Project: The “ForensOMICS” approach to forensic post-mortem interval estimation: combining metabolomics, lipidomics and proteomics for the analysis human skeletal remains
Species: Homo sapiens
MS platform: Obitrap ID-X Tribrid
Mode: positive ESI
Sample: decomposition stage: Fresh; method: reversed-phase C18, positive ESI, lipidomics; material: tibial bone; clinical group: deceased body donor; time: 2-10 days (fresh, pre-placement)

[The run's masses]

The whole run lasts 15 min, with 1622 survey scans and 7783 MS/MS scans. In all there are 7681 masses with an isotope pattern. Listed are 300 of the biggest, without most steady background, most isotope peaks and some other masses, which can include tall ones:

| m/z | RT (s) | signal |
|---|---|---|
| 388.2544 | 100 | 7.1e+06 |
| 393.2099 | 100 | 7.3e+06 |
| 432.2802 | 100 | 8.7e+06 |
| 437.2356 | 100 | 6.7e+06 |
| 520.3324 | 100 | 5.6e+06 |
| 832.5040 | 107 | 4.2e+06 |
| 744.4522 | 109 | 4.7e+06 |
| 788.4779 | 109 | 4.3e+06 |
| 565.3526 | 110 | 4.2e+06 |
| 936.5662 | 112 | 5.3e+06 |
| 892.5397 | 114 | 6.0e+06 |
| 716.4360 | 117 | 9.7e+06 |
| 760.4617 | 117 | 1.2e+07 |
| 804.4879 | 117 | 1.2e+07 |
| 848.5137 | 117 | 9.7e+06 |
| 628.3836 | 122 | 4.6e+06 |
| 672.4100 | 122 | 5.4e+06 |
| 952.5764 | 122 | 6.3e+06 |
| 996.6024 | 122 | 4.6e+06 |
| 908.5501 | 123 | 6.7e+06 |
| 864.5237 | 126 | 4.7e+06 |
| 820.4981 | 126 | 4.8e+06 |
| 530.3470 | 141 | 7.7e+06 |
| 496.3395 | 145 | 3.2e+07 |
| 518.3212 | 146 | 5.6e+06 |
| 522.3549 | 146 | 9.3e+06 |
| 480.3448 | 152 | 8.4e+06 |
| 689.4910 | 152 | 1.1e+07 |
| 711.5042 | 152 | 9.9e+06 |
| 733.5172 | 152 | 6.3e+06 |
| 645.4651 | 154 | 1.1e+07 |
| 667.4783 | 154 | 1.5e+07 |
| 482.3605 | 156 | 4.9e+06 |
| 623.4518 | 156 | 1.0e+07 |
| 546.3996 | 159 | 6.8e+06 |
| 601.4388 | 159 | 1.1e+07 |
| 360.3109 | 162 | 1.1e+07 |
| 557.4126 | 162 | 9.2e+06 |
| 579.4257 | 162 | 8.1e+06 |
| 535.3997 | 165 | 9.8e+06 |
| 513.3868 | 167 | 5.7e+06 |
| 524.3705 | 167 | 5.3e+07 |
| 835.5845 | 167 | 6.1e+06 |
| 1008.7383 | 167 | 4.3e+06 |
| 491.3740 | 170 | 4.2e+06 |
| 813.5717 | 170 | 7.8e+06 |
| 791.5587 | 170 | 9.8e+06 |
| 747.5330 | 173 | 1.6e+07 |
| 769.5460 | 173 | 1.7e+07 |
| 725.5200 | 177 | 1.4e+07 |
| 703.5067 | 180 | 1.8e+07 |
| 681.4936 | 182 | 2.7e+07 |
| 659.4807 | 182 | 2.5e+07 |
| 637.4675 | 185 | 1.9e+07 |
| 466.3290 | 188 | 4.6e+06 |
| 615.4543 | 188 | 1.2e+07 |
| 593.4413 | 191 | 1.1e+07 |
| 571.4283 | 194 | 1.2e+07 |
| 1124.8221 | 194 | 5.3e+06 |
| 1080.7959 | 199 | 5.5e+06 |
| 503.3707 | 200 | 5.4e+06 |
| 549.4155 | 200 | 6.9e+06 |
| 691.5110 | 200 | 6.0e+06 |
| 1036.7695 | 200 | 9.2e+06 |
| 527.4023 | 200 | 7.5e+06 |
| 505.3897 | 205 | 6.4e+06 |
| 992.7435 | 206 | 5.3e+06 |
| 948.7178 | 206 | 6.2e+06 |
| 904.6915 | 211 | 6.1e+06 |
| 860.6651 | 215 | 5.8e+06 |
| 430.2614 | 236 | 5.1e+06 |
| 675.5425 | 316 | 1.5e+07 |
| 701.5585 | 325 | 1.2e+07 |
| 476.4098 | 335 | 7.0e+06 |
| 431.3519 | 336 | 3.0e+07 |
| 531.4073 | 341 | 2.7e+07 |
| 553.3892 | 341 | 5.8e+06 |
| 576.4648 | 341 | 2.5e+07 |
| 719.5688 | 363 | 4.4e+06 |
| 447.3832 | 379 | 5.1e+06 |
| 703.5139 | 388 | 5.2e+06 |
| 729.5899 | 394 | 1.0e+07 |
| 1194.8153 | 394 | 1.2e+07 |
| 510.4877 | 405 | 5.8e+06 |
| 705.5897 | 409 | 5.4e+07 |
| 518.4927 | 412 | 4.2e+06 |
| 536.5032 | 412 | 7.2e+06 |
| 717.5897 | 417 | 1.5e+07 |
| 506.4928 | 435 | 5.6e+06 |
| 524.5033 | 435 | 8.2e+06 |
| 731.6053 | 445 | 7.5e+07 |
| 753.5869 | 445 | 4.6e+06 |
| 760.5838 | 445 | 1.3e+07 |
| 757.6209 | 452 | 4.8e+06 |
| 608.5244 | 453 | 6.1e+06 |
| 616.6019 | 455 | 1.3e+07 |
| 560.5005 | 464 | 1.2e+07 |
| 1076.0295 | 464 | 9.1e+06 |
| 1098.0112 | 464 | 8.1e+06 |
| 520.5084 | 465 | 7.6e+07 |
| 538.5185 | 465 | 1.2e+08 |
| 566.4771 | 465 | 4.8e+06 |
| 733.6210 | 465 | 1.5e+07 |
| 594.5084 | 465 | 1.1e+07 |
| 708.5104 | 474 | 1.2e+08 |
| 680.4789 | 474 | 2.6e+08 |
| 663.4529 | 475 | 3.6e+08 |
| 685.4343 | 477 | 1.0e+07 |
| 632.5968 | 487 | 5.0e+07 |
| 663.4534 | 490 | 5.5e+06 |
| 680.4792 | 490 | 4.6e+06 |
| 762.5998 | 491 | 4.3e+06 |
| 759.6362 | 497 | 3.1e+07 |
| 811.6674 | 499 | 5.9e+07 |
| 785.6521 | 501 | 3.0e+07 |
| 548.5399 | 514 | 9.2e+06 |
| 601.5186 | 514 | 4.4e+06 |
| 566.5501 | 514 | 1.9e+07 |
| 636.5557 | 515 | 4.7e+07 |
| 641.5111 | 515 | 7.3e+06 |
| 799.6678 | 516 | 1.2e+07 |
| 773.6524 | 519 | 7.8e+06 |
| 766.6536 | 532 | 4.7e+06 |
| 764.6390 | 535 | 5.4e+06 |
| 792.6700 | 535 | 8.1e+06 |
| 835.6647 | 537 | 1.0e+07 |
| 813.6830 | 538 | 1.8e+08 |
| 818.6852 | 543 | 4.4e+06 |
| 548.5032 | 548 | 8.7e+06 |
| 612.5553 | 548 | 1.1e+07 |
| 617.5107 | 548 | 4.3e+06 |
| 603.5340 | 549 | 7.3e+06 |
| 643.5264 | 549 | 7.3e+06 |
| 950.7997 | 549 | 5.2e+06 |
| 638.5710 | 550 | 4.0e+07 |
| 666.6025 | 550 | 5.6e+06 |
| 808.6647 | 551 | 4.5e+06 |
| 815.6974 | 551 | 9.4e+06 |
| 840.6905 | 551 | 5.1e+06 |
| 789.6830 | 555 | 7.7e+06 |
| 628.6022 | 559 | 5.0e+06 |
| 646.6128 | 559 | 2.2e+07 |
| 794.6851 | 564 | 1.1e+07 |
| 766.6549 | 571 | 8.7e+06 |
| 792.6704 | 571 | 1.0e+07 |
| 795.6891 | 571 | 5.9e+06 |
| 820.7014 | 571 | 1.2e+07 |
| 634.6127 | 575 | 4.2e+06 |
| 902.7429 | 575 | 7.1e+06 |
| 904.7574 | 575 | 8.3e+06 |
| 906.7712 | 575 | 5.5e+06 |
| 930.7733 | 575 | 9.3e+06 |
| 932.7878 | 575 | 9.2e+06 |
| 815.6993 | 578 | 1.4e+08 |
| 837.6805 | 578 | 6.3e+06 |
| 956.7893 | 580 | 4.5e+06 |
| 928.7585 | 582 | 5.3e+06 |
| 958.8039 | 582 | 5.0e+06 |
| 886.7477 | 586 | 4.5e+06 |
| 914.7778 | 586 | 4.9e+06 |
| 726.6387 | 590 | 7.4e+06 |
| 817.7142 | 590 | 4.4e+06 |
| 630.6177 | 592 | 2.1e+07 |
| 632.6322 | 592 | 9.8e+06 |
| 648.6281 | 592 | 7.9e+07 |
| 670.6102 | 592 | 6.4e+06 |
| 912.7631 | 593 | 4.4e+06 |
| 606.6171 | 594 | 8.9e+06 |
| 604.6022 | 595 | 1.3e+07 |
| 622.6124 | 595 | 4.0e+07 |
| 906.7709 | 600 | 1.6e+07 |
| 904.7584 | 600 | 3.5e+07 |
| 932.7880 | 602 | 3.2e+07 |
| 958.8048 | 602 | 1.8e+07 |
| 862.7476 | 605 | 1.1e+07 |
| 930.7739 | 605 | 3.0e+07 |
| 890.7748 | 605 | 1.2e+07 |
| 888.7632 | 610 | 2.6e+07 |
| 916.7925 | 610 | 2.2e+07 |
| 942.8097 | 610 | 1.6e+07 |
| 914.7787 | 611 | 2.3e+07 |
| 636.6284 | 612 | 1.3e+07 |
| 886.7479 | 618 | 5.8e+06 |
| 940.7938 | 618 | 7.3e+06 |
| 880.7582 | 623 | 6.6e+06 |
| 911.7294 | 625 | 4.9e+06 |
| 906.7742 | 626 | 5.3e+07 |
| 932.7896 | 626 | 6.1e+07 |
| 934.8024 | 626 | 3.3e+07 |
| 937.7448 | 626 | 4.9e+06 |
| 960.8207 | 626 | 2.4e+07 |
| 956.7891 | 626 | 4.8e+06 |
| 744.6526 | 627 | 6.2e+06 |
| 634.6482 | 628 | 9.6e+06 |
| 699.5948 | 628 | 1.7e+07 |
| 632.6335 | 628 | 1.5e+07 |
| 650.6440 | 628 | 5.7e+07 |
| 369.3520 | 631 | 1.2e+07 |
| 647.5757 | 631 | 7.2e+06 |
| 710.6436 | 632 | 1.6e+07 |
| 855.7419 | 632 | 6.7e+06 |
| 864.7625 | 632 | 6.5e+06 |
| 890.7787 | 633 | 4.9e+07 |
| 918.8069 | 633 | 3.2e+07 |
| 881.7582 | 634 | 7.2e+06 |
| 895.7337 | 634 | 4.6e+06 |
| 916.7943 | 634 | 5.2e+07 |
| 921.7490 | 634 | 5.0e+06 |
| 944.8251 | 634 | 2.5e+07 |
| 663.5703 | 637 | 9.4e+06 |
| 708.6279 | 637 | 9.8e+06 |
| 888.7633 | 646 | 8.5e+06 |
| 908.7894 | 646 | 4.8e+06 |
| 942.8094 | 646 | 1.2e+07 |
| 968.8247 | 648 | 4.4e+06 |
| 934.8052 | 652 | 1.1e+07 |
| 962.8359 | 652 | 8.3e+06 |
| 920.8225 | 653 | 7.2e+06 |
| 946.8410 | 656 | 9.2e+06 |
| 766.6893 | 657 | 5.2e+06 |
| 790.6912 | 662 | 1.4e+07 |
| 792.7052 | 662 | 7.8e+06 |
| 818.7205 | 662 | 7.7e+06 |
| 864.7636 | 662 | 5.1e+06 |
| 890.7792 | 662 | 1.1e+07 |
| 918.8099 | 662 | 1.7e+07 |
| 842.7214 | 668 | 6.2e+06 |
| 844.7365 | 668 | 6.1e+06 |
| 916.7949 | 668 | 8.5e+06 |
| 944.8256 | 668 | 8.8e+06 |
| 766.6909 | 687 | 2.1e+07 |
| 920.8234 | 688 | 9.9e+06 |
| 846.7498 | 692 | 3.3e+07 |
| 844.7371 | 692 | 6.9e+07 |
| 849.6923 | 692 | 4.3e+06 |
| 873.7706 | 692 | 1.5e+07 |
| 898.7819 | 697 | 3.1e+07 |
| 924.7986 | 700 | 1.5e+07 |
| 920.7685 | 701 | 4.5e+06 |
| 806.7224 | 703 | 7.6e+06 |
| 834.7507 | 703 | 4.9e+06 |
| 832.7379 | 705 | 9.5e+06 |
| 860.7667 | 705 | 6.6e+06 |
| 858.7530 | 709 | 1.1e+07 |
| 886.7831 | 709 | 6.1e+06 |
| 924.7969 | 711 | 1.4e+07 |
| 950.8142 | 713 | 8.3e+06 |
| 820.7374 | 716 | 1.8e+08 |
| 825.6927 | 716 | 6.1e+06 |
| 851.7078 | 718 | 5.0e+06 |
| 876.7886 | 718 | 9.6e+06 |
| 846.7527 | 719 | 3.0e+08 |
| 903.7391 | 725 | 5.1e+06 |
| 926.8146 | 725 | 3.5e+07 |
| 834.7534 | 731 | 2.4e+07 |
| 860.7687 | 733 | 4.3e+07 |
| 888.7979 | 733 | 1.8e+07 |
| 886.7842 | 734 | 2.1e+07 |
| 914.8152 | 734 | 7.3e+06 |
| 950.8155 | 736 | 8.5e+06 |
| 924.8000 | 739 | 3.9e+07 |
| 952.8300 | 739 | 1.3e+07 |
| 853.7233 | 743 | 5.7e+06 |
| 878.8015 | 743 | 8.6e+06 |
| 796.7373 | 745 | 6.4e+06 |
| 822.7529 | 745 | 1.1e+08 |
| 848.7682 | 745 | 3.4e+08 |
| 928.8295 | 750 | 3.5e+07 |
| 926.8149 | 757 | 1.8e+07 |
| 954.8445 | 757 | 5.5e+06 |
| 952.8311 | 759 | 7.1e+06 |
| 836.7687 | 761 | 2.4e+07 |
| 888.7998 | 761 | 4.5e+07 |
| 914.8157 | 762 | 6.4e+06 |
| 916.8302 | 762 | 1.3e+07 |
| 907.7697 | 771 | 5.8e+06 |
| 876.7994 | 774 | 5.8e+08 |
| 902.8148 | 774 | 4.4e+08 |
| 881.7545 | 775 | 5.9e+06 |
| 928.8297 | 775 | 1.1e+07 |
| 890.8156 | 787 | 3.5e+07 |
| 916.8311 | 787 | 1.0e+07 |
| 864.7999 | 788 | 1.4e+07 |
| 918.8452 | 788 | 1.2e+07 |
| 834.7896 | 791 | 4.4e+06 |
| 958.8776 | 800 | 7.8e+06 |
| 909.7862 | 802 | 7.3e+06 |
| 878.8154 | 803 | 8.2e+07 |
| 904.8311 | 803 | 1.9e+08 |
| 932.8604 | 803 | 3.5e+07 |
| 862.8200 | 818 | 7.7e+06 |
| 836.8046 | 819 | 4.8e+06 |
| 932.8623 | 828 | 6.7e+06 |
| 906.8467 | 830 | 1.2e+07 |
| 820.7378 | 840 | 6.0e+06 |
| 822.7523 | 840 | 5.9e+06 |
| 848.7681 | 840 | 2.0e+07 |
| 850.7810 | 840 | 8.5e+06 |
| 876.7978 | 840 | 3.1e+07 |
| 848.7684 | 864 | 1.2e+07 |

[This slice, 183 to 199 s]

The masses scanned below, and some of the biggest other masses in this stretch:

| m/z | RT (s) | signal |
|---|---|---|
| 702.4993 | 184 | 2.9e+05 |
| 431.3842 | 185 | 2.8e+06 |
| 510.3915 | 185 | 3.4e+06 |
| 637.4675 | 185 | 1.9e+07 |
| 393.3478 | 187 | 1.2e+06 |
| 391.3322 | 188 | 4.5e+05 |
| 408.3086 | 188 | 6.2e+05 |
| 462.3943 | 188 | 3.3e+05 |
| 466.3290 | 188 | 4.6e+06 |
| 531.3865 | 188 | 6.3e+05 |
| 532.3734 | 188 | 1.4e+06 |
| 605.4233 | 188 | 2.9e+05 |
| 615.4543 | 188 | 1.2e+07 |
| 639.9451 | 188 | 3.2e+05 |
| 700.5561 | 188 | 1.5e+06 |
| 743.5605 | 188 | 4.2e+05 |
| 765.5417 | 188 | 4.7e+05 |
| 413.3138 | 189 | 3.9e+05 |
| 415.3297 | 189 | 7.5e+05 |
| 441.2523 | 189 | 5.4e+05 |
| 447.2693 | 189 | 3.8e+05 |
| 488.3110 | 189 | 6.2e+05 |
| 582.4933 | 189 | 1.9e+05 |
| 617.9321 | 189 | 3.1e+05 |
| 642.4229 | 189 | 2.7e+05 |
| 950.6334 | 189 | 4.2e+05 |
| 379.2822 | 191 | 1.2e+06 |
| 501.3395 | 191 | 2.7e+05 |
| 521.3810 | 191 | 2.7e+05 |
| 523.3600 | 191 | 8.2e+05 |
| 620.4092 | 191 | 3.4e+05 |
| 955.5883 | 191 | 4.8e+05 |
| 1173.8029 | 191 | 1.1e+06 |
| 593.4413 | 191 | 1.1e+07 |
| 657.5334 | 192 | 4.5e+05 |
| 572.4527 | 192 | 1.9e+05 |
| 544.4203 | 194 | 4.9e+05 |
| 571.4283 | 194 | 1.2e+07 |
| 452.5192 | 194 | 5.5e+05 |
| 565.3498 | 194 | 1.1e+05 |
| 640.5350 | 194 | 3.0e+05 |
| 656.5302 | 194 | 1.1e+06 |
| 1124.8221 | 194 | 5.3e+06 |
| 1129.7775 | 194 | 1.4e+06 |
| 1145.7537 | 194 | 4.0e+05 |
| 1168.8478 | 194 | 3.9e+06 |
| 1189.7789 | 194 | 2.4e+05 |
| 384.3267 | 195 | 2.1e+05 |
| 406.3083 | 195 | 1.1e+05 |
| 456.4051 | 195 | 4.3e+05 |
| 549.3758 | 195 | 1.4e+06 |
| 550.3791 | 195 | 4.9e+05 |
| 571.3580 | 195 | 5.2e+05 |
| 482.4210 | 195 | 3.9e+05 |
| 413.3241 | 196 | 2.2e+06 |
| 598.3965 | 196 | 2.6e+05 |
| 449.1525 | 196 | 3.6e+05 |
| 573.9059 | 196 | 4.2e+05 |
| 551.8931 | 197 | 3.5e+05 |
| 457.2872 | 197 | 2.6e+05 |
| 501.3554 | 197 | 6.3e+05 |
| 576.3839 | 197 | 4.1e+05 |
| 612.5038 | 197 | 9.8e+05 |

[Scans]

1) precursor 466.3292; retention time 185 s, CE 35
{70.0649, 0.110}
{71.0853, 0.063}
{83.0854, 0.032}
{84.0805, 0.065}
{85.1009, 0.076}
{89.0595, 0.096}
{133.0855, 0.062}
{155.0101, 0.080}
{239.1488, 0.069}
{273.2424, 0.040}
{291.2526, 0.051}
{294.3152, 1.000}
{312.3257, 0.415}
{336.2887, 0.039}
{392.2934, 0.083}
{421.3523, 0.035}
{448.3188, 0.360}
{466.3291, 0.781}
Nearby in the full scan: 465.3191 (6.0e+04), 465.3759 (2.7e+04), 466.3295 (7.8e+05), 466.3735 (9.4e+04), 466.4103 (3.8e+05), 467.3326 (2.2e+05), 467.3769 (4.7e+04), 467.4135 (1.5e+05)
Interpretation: Likely formula C23H48NO6P ([M+H]+, ion C23H49NO6P+). Estimated probability 0.93. Likely class: Glycerophospholipids.
Peak formulas, by exact mass:
  466.3291 = precursor
  448.3188 = C23H47NO5P+ (loss of H2O)
  312.3257 = C20H42NO+
  294.3152 = C20H40N+
  273.2424 = C16H33O3+
  155.0101 = C3H8O5P+
  85.1009 = C6H13+
  84.0805 = C5H10N+
  71.0853 = C5H11+
  70.0649 = C4H8N+

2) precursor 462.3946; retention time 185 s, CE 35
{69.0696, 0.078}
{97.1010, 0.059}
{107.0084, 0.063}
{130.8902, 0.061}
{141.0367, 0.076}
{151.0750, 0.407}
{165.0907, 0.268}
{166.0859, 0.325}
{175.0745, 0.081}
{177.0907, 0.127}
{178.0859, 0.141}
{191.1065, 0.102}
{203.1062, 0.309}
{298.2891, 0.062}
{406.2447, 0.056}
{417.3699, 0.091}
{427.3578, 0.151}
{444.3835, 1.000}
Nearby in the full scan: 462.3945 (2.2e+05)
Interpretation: Best ion formula, uncertain: C29H52NO3+. Estimated probability 0.67.
Peak formulas, by exact mass:
  444.3835 = C29H50NO2+ (loss of H2O)
  417.3699 = C28H49O2+ (loss of CH3NO)
  203.1062 = C13H15O2+
  191.1065 = C12H15O2+
  178.0859 = C10H12NO2+
  177.0907 = C11H13O2+
  175.0745 = C11H11O2+
  166.0859 = C9H12NO2+
  165.0907 = C10H13O2+
  151.0750 = C9H11O2+
  97.1010 = C7H13+
  69.0696 = C5H9+

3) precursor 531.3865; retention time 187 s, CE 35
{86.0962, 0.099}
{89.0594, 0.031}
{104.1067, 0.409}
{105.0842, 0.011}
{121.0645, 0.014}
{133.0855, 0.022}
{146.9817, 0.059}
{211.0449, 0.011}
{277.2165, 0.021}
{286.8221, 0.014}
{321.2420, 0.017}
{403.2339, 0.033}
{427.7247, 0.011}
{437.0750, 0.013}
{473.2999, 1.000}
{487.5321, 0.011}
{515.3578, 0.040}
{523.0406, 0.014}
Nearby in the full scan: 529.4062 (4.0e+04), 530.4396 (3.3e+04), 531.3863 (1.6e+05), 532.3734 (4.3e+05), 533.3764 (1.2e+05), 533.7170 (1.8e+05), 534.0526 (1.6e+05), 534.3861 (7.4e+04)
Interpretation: Small ions: 104.1067 C5H14NO+, 86.0962 C5H12N+. Possible markers: 104.1067 (choline).

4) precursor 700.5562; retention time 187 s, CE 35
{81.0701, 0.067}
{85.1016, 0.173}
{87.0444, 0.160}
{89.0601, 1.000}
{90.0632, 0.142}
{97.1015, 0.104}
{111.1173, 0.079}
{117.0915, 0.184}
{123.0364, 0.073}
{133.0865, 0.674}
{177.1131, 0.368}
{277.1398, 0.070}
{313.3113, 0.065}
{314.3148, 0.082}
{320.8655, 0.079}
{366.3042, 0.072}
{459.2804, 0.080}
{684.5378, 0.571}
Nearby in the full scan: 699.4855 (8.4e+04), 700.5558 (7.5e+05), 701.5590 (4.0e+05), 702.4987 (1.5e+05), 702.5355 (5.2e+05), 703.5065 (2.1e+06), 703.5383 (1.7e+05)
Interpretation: Best ion formula, uncertain: C36H78NO11+. A better scan would help confirm this.

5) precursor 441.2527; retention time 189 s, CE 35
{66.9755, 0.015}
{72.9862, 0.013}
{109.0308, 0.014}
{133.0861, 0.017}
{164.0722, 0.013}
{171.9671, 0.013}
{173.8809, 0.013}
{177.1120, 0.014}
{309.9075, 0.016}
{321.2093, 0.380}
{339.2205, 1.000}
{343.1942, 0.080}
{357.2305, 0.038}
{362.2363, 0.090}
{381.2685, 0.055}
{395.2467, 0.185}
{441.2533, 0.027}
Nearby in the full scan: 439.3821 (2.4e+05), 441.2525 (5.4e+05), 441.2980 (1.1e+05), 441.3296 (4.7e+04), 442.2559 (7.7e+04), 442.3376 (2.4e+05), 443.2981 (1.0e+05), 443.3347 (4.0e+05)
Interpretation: Precursor loses CH2O2 to 395.2467. Formula candidates: C21H37N4O4S+, score 0.52. Top candidate: [M+H]+ of C21H36N4O4S. Assuming C21H37N4O4S+: assigned product ions: 395.2467 C20H35N4O2S+, 343.1942 C19H27N4S+, 339.2205 C17H31N4OS+.

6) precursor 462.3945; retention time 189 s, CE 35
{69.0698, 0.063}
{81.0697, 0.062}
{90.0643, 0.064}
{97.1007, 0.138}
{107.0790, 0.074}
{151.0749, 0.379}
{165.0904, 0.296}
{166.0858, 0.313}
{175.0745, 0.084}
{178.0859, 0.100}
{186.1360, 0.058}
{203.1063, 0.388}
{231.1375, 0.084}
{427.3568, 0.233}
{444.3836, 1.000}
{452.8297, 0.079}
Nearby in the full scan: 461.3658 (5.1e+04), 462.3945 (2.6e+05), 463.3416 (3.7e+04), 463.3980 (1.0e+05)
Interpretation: Best ion formula, uncertain: C29H52NO3+. Estimated probability 0.66.
Peak formulas, by exact mass:
  444.3836 = C29H50NO2+ (loss of H2O)
  427.3568 = C29H47O2+ (loss of H2O + NH3)
  231.1375 = C15H19O2+
  203.1063 = C13H15O2+
  178.0859 = C10H12NO2+
  175.0745 = C11H11O2+
  166.0858 = C9H12NO2+
  165.0904 = C10H13O2+
  151.0749 = C9H11O2+
  97.1007 = C7H13+
  81.0697 = C6H9+
  69.0698 = C5H9+

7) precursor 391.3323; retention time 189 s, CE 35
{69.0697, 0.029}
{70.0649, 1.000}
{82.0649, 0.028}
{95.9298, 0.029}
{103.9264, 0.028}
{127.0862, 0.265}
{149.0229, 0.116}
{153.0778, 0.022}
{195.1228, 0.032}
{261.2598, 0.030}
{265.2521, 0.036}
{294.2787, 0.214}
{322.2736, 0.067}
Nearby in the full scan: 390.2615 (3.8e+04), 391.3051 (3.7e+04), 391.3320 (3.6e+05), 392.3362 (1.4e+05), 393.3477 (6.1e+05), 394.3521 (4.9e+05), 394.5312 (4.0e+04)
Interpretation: Small ions: 127.0862 C6H11N2O+, 70.0649 C4H8N+. Possible markers: 70.0649 (proline immonium). Formula candidates: C24H43N2O2+, score 0.42.

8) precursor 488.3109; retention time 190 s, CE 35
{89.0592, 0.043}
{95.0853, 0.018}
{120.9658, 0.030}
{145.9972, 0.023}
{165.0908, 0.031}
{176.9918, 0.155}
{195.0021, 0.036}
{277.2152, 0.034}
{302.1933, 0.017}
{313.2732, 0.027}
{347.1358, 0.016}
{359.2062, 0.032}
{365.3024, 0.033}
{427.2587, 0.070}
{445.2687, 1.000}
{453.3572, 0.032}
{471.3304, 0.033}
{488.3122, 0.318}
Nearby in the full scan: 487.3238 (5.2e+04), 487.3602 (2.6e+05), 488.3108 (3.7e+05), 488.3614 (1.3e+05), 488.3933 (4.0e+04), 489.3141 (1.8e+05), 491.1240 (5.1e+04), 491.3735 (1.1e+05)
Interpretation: Comes out with scan 1, and the two masses fit one molecule, C23H48NO6P, as [M+H]+ there and [M+Na]+ here. Likely the lipid LPE O-18:1 (C23H48NO6P, [M+Na]+). Estimated probability 0.70.
Peak formulas, by exact mass:
  488.3122 = precursor
  445.2687 = C21H43NaO6P+ (loss of C2H5N)
  427.2587 = C21H41NaO5P+ (loss of C2H7NO)
  176.9918 = C3H7NaO5P+

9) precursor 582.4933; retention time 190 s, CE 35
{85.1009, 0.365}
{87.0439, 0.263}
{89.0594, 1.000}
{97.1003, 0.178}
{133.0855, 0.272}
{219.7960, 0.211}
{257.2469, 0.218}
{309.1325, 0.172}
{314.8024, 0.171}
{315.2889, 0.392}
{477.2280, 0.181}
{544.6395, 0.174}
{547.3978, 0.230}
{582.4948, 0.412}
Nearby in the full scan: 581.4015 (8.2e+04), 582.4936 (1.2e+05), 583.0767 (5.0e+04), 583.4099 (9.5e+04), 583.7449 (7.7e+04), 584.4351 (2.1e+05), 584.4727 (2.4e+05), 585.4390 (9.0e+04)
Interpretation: Likely formula C31H64O8 ([M+NH4]+, ion C31H68NO8+). A better scan would help confirm this. Estimated probability 0.75.
Ranked candidates for C31H64O8 [M+NH4]+:
  CCCCCCCCCCCCCCCCCOCCOCCOCCOCCOCCOCCOCCO, p=0.28
  CCCCCCCCCCCCOCCOCCOCCOCCOCCOCCOCCOCCCCC, p=0.08
  not listed, p=0.64
Peak formulas, by exact mass:
  582.4948 = precursor
  315.2889 = C19H39O3+
  257.2469 = C16H33O2+
  97.1003 = C7H13+
  87.0439 = C4H7O2+
  85.1009 = C6H13+

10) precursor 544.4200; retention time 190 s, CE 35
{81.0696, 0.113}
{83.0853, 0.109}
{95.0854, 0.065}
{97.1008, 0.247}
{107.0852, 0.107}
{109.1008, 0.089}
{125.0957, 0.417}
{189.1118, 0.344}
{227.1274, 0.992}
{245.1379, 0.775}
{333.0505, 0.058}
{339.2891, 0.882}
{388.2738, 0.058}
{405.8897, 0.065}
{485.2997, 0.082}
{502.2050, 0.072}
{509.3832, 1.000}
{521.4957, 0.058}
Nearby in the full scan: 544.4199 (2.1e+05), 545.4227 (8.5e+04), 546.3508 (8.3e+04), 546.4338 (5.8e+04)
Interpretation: Best ion formula, uncertain: C30H58NO7+.
Peak formulas, by exact mass:
  509.3832 = C30H53O6+ (loss of H2O + NH3)
  339.2891 = C21H39O3+
  245.1379 = C12H21O5+
  227.1274 = C12H19O4+
  189.1118 = C9H17O4+
  125.0957 = C8H13O+
  109.1008 = C8H13+
  107.0852 = C8H11+
  97.1008 = C7H13+
  95.0854 = C7H11+
  83.0853 = C6H11+
  81.0696 = C6H9+

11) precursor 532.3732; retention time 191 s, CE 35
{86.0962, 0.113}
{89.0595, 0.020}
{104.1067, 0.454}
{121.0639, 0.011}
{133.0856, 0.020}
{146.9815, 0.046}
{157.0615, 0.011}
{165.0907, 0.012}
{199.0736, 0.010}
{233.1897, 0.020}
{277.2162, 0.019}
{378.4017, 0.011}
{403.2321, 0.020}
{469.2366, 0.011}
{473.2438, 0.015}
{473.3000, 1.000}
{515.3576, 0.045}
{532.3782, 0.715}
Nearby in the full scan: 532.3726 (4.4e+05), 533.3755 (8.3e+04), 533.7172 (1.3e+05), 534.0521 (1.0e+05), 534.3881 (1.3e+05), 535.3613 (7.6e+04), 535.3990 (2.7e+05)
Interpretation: Precursor loses C3H9N to 473.3000. Formula candidates: C26H56NNaO6P+, score 0.72. Top candidate: [M+Na]+ of C26H56NO6P. Assuming C26H56NNaO6P+: fragment formulas: 473.3000 C23H47NaO6P+, 146.9815 C2H5NaO4P+, 104.1067 C5H14NO+, 86.0962 C5H12N+. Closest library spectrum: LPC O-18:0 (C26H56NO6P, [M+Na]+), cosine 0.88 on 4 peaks; too weak to name it.

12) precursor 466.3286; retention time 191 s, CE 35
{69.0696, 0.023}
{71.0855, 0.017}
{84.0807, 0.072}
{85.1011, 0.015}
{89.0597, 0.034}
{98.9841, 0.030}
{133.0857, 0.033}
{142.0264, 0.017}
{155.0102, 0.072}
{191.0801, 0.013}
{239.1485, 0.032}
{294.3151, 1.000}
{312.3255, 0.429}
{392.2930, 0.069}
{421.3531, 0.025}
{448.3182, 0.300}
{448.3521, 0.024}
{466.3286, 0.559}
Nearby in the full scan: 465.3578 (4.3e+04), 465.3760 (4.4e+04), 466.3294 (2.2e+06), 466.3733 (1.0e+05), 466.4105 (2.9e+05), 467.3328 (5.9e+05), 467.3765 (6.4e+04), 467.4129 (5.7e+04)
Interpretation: Elutes with scan 8, and together they fit one molecule, C23H48NO6P, as [M+Na]+ there and [M+H]+ here. The ion is then C23H49NO6P+.
Peak formulas, by exact mass:
  466.3286 = precursor
  448.3182 = C23H47NO5P+ (loss of H2O)
  312.3255 = C20H42NO+
  294.3151 = C20H40N+
  155.0102 = C3H8O5P+
  84.0807 = C5H10N+

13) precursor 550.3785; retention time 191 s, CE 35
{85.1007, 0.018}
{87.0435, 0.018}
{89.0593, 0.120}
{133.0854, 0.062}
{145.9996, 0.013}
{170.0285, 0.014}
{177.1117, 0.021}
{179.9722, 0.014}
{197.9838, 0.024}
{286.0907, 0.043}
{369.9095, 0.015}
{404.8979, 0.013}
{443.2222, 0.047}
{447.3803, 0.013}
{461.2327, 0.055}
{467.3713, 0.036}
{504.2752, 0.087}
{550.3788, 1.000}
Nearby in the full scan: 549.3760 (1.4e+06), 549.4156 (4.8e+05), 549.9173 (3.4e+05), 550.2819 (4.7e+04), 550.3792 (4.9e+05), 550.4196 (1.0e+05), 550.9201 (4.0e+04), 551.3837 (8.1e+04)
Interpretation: Best ion formula, uncertain: C30H54NaO7+. What was isolated is the M+1 isotope of that ion. The spectrum may be mixed.

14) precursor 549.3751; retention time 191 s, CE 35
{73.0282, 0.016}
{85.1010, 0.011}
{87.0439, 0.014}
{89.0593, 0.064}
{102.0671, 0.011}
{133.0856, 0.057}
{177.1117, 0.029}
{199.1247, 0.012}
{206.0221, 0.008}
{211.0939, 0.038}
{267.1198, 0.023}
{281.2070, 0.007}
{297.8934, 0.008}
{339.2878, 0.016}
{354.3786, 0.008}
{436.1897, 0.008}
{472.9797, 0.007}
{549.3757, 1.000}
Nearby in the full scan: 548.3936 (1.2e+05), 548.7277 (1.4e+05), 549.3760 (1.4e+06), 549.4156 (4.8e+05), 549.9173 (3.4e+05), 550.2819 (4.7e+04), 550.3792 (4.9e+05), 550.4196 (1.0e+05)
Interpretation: Comes out with scan 10, and the two masses fit one molecule, C30H54O7, as [M+NH4]+ there and [M+Na]+ here. That would make the ion C30H54NaO7+.
Peak formulas, by exact mass:
  549.3757 = precursor
  339.2878 = C21H39O3+
  281.2070 = C15H30NaO3+
  267.1198 = C12H20NaO5+
  211.0939 = C9H16NaO4+
  87.0439 = C4H7O2+
  85.1010 = C6H13+
  73.0282 = C3H5O2+

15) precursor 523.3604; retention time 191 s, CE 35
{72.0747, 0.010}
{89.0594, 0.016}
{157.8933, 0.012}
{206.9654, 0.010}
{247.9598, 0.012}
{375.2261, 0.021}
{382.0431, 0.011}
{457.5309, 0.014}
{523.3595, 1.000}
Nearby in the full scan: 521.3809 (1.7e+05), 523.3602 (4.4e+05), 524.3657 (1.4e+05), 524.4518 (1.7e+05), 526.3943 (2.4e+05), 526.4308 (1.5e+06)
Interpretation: The ion is C28H52NaO7+. A better scan would help confirm this.

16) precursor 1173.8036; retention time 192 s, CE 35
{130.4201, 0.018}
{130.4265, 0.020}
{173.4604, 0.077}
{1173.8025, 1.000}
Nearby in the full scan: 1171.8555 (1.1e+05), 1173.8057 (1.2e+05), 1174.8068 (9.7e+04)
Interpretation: Best ion formula, uncertain: C58H118NaO21+. Another ion of the same compound would help confirm this.

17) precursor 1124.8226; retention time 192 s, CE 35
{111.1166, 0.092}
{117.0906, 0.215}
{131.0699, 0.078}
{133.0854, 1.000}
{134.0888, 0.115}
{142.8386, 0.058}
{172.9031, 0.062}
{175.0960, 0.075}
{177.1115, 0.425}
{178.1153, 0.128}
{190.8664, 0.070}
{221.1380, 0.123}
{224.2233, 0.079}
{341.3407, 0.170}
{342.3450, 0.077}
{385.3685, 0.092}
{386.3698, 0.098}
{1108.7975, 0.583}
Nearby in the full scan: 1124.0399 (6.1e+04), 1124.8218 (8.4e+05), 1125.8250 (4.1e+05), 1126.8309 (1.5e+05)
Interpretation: [M+NH4]+ of C56H114O20; a weak lead is CCCCCCCCCCCCCCCCCCOCCOCCOCCOCCOCCOCCOCCOCCOCCOCCOCCOCCOCCOCCOCCOCCOCCOCCOCCO or something close to it. Estimated probability 0.52.
Ranked candidates for C56H114O20 [M+NH4]+:
  CCCCCCCCCCCCCCCCCCOCCOCCOCCOCCOCCOCCOCCOCCOCCOCCOCCOCCOCCOCCOCCOCCOCCOCCOCCO, p=0.47
  not listed, p=0.53
Peak formulas, by exact mass:
  341.3407 = C22H45O2+
  221.1380 = C10H21O5+
  177.1115 = C8H17O4+
  175.0960 = C8H15O4+
  131.0699 = C6H11O3+
  117.0906 = C6H13O2+
  111.1166 = C8H15+

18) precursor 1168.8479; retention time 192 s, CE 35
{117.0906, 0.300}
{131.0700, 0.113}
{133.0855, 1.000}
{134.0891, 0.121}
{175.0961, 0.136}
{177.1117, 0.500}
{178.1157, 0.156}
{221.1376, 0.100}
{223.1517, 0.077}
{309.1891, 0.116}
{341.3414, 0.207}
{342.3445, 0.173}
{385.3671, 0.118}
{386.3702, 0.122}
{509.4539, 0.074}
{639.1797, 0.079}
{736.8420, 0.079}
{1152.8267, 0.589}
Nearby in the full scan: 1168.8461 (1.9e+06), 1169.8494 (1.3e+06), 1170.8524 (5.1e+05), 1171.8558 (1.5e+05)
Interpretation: [M+NH4]+ of C58H118O21; a weak lead is CCCCCCCCCCCCCCCCCCOCCOCCOCCOCCOCCOCCOCCOCCOCCOCCOCCOCCOCCOCCOCCOCCOCCOCCOCCOCCO or something close to it. Estimated probability 0.50.
Ranked candidates for C58H118O21 [M+NH4]+:
  CCCCCCCCCCCCCCCCCCOCCOCCOCCOCCOCCOCCOCCOCCOCCOCCOCCOCCOCCOCCOCCOCCOCCOCCOCCOCCO, p=0.33
  not listed, p=0.67
Peak formulas, by exact mass:
  509.4539 = C32H61O4+
  385.3671 = C24H49O3+
  341.3414 = C22H45O2+
  309.1891 = C14H29O7+
  221.1376 = C10H21O5+
  177.1117 = C8H17O4+
  175.0961 = C8H15O4+
  131.0700 = C6H11O3+
  117.0906 = C6H13O2+

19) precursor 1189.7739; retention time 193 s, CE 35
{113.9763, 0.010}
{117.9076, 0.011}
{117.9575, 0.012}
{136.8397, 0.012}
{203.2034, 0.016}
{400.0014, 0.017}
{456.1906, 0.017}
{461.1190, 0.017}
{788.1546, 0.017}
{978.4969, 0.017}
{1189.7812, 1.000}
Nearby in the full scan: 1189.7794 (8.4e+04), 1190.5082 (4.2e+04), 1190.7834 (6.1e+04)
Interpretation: Appears at about the same time as scan 18, and together they fit one molecule, C58H118O21, as [M+NH4]+ there and [M+K]+ here. That would make the ion C58H118KO21+.

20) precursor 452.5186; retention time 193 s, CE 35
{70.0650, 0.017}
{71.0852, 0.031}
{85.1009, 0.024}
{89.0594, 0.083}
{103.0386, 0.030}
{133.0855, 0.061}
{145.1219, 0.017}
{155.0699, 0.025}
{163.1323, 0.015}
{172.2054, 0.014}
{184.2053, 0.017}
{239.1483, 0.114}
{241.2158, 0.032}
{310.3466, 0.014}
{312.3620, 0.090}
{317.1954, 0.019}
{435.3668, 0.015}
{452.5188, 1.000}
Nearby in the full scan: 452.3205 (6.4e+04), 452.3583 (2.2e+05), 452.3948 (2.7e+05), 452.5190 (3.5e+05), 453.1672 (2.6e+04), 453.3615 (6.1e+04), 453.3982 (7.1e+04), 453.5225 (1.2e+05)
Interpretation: Best ion formula, uncertain: C31H66N+. The spectrum may be mixed.

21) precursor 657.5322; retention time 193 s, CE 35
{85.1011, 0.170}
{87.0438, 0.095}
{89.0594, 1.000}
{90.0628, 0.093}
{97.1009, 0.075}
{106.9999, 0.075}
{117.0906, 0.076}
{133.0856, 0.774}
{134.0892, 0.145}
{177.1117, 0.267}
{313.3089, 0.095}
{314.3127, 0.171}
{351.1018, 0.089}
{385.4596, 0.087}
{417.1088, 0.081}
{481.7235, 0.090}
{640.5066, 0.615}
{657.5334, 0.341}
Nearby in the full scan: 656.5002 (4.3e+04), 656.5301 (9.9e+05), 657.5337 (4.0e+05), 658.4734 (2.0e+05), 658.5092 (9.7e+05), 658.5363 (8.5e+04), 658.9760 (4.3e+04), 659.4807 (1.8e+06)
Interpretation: Best ion formula, uncertain: C37H74N2O5P+. Another ion of the same compound would help confirm this. Estimated probability 0.76.
Peak formulas, by exact mass:
  657.5334 = precursor
  640.5066 = C37H71NO5P+ (loss of NH3)
  313.3089 = C20H41O2+
  117.0906 = C6H13O2+
  97.1009 = C7H13+
  87.0438 = C4H7O2+
  85.1011 = C6H13+

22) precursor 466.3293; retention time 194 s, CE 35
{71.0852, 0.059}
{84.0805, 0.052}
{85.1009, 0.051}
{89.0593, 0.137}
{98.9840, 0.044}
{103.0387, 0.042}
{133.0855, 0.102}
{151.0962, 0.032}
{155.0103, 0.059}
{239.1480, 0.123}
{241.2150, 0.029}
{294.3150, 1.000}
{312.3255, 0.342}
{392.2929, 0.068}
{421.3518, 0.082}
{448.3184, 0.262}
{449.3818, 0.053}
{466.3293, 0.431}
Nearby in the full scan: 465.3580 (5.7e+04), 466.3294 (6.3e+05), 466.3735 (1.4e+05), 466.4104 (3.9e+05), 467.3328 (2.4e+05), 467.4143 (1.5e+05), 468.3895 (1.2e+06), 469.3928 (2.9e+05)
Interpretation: Comes out with scan 8, and together they fit one molecule, C23H48NO6P, as [M+Na]+ there and [M+H]+ here. That would make the ion C23H49NO6P+.
Peak formulas, by exact mass:
  466.3293 = precursor
  448.3184 = C23H47NO5P+ (loss of H2O)
  312.3255 = C20H42NO+
  294.3150 = C20H40N+
  155.0103 = C3H8O5P+
  103.0387 = C4H7O3+
  98.9840 = H4O4P+
  85.1009 = C6H13+
  84.0805 = C5H10N+
  71.0852 = C5H11+

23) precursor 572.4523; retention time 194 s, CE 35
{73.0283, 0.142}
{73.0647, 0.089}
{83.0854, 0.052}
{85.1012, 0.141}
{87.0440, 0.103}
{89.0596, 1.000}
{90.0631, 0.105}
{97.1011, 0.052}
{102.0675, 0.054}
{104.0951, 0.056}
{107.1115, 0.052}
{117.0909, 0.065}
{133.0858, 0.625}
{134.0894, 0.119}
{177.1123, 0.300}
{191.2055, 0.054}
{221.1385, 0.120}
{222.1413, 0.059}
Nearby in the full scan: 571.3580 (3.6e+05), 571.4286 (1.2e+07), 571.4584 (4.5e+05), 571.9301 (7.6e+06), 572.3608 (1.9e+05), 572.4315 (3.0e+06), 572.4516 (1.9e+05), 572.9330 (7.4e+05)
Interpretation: Formula candidates: C32H62NO7+, score 0.66. Assuming C32H62NO7+: assigned ions: 117.0909 C6H13O2+, 97.1011 C7H13+, 87.0440 C4H7O2+, 85.1012 C6H13+, 83.0854 C6H11+, 73.0647 C4H9O+, 73.0283 C3H5O2+. The spectrum may be mixed.

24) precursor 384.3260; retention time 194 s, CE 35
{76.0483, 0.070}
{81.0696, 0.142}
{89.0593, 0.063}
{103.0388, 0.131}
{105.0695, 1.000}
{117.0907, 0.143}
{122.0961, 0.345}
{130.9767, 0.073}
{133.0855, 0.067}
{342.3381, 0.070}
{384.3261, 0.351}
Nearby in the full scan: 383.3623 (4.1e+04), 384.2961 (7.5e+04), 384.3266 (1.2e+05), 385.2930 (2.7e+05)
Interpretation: A weak lead: FA 18:2 amide of phenethylamine, C26H41NO, [M+H]+. Estimated probability 0.68.
Peak formulas, by exact mass:
  384.3261 = precursor
  122.0961 = C8H12N+
  105.0695 = C8H9+
  81.0696 = C6H9+

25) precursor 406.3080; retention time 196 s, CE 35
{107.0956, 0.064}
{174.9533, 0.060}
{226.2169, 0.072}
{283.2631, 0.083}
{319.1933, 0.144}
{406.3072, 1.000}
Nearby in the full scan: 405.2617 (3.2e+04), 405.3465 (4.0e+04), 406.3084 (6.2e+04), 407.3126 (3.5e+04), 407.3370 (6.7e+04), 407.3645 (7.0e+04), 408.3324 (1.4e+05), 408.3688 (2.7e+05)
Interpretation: Appears at about the same time as scan 24, and together they fit one molecule, C26H41NO, as [M+H]+ there and [M+Na]+ here. So this ion is probably C26H41NNaO+.

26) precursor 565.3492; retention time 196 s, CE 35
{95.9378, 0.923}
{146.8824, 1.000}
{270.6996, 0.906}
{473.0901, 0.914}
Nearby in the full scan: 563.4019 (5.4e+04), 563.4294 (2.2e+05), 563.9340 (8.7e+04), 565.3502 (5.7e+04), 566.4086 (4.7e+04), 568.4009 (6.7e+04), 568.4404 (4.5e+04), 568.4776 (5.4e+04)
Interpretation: Elutes with scan 10, and the two masses fit one molecule, C30H54O7, as [M+NH4]+ there and [M+K]+ here. That would make the ion C30H54KO7+.

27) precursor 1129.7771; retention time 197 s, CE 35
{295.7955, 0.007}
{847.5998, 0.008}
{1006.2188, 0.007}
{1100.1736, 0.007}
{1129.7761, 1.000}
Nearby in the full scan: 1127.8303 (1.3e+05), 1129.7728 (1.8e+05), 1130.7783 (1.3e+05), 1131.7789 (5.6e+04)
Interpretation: Elutes with scan 17, and together they fit one molecule, C56H114O20, as [M+NH4]+ there and [M+Na]+ here. The ion is then C56H114NaO20+.

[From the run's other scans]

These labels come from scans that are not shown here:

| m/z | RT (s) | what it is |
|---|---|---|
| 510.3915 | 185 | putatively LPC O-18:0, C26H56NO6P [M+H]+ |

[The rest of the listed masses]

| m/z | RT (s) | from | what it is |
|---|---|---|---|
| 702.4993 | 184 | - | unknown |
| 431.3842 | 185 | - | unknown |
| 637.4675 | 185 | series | probably a PEG-type polymer or detergent, one of a series 44.026 Da apart in neutral mass |
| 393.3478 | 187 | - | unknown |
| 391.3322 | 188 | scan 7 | unknown |
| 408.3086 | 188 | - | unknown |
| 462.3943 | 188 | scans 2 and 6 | tentatively C29H52NO3+ |
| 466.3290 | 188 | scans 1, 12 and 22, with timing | probably [M+H]+ of the molecule that gives 488.3110 (likely LPE O-18:1) |
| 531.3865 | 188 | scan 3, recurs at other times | unknown (perhaps background, or a peak's tail) |
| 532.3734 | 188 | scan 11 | unknown |
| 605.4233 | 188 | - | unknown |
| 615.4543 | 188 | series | probably a PEG-type polymer or detergent, one of a series 44.026 Da apart in neutral mass |
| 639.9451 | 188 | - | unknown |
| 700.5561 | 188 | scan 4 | tentatively C36H78NO11+, in a PEG-type series, so probably a contaminant |
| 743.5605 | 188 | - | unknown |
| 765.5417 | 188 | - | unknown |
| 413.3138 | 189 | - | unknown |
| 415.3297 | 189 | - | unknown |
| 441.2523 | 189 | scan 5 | unknown |
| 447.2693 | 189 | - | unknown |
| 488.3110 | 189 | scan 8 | likely LPE O-18:1, C23H48NO6P [M+Na]+ |
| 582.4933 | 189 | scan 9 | probably C31H64O8 [M+NH4]+ |
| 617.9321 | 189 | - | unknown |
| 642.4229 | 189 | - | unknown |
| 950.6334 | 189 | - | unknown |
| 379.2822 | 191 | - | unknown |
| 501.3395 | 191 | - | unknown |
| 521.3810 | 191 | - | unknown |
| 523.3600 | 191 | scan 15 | probably C28H52NaO7+ |
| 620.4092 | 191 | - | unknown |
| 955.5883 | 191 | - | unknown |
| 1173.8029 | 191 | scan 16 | tentatively C58H118NaO21+ |
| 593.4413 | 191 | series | probably a PEG-type polymer or detergent, one of a series 44.026 Da apart in neutral mass |
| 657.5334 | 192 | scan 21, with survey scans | probably an isotope peak of 656.5302, and not the ion that its scan alone suggests |
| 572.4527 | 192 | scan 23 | unknown |
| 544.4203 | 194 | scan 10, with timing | probably [M+NH4]+ of the molecule that gives 549.3758 (tentatively C30H54O7) |
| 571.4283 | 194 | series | probably a PEG-type polymer or detergent, one of a series 44.026 Da apart in neutral mass |
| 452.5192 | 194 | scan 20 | tentatively C31H66N+ (the spectrum may be mixed) |
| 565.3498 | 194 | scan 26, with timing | probably [M+K]+ of the molecule that gives 549.3758 (tentatively C30H54O7) |
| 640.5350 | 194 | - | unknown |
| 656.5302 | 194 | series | probably a PEG-type polymer or detergent, one of a series 44.026 Da apart in neutral mass |
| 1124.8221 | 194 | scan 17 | tentatively CCCCCCCCCCCCCCCCCCOCCOCCOCCOCCOCCOCCOCCOCCOCCOCCOCCOCCOCCOCCOCCOCCOCCOCCOCCO or an isomer, C56H114O20 [M+NH4]+, usually a lab contaminant |
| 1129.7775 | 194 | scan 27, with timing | probably [M+Na]+ of the molecule that gives 1124.8221 (C56H114O20), usually a lab contaminant |
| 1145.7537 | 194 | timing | probably [M+K]+ of the molecule that gives 1124.8221 (C56H114O20), usually a lab contaminant |
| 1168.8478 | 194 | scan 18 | tentatively CCCCCCCCCCCCCCCCCCOCCOCCOCCOCCOCCOCCOCCOCCOCCOCCOCCOCCOCCOCCOCCOCCOCCOCCOCCOCCO or an isomer, C58H118O21 [M+NH4]+, usually a lab contaminant |
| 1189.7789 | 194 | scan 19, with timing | probably [M+K]+ of the molecule that gives 1168.8478 (C58H118O21), usually a lab contaminant |
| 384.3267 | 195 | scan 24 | tentatively FA 18:2 amide of phenethylamine, C26H41NO [M+H]+ |
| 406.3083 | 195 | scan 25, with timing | probably [M+Na]+ of the molecule that gives 384.3267 (tentatively FA 18:2 amide of phenethylamine) |
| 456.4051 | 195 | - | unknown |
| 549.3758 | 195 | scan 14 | tentatively C30H54NaO7+, which with 544.4203, 565.3498 and 571.3580 fits [M+Na]+ of C30H54O7 |
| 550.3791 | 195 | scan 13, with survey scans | probably an isotope peak of 549.3758 |
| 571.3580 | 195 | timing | probably [M+2Na-H]+ of the molecule that gives 549.3758 (tentatively C30H54O7) |
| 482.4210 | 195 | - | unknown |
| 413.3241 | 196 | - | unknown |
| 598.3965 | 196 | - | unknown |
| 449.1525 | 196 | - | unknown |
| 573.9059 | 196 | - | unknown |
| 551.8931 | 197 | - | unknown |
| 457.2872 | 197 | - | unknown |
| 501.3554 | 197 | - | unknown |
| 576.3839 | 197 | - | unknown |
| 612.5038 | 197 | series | probably a PEG-type polymer or detergent, one of a series 44.026 Da apart in neutral mass |

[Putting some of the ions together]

- At 189 s, 2 masses probably come from one molecule, likely LPE O-18:1 (C23H48NO6P): 488.3110 [M+Na]+ and 466.3290 [M+H]+.
- At 194 s, 3 masses probably come from one molecule, tentatively CCCCCCCCCCCCCCCCCCOCCOCCOCCOCCOCCOCCOCCOCCOCCOCCOCCOCCOCCOCCOCCOCCOCCOCCOCCO or an isomer (C56H114O20), usually a lab contaminant: 1124.8221 [M+NH4]+, 1129.7775 [M+Na]+ and 1145.7537 [M+K]+.
- At 194 s, 2 masses probably come from one molecule, tentatively CCCCCCCCCCCCCCCCCCOCCOCCOCCOCCOCCOCCOCCOCCOCCOCCOCCOCCOCCOCCOCCOCCOCCOCCOCCOCCO or an isomer (C58H118O21), usually a lab contaminant: 1168.8478 [M+NH4]+ and 1189.7789 [M+K]+.
- At 195 s, 2 masses probably come from one molecule, tentatively FA 18:2 amide of phenethylamine (C26H41NO): 384.3267 [M+H]+ and 406.3083 [M+Na]+.
- At 195 s, 4 masses probably come from one molecule, C30H54O7: 549.3758 [M+Na]+, 544.4203 [M+NH4]+, 565.3498 [M+K]+ and 571.3580 [M+2Na-H]+.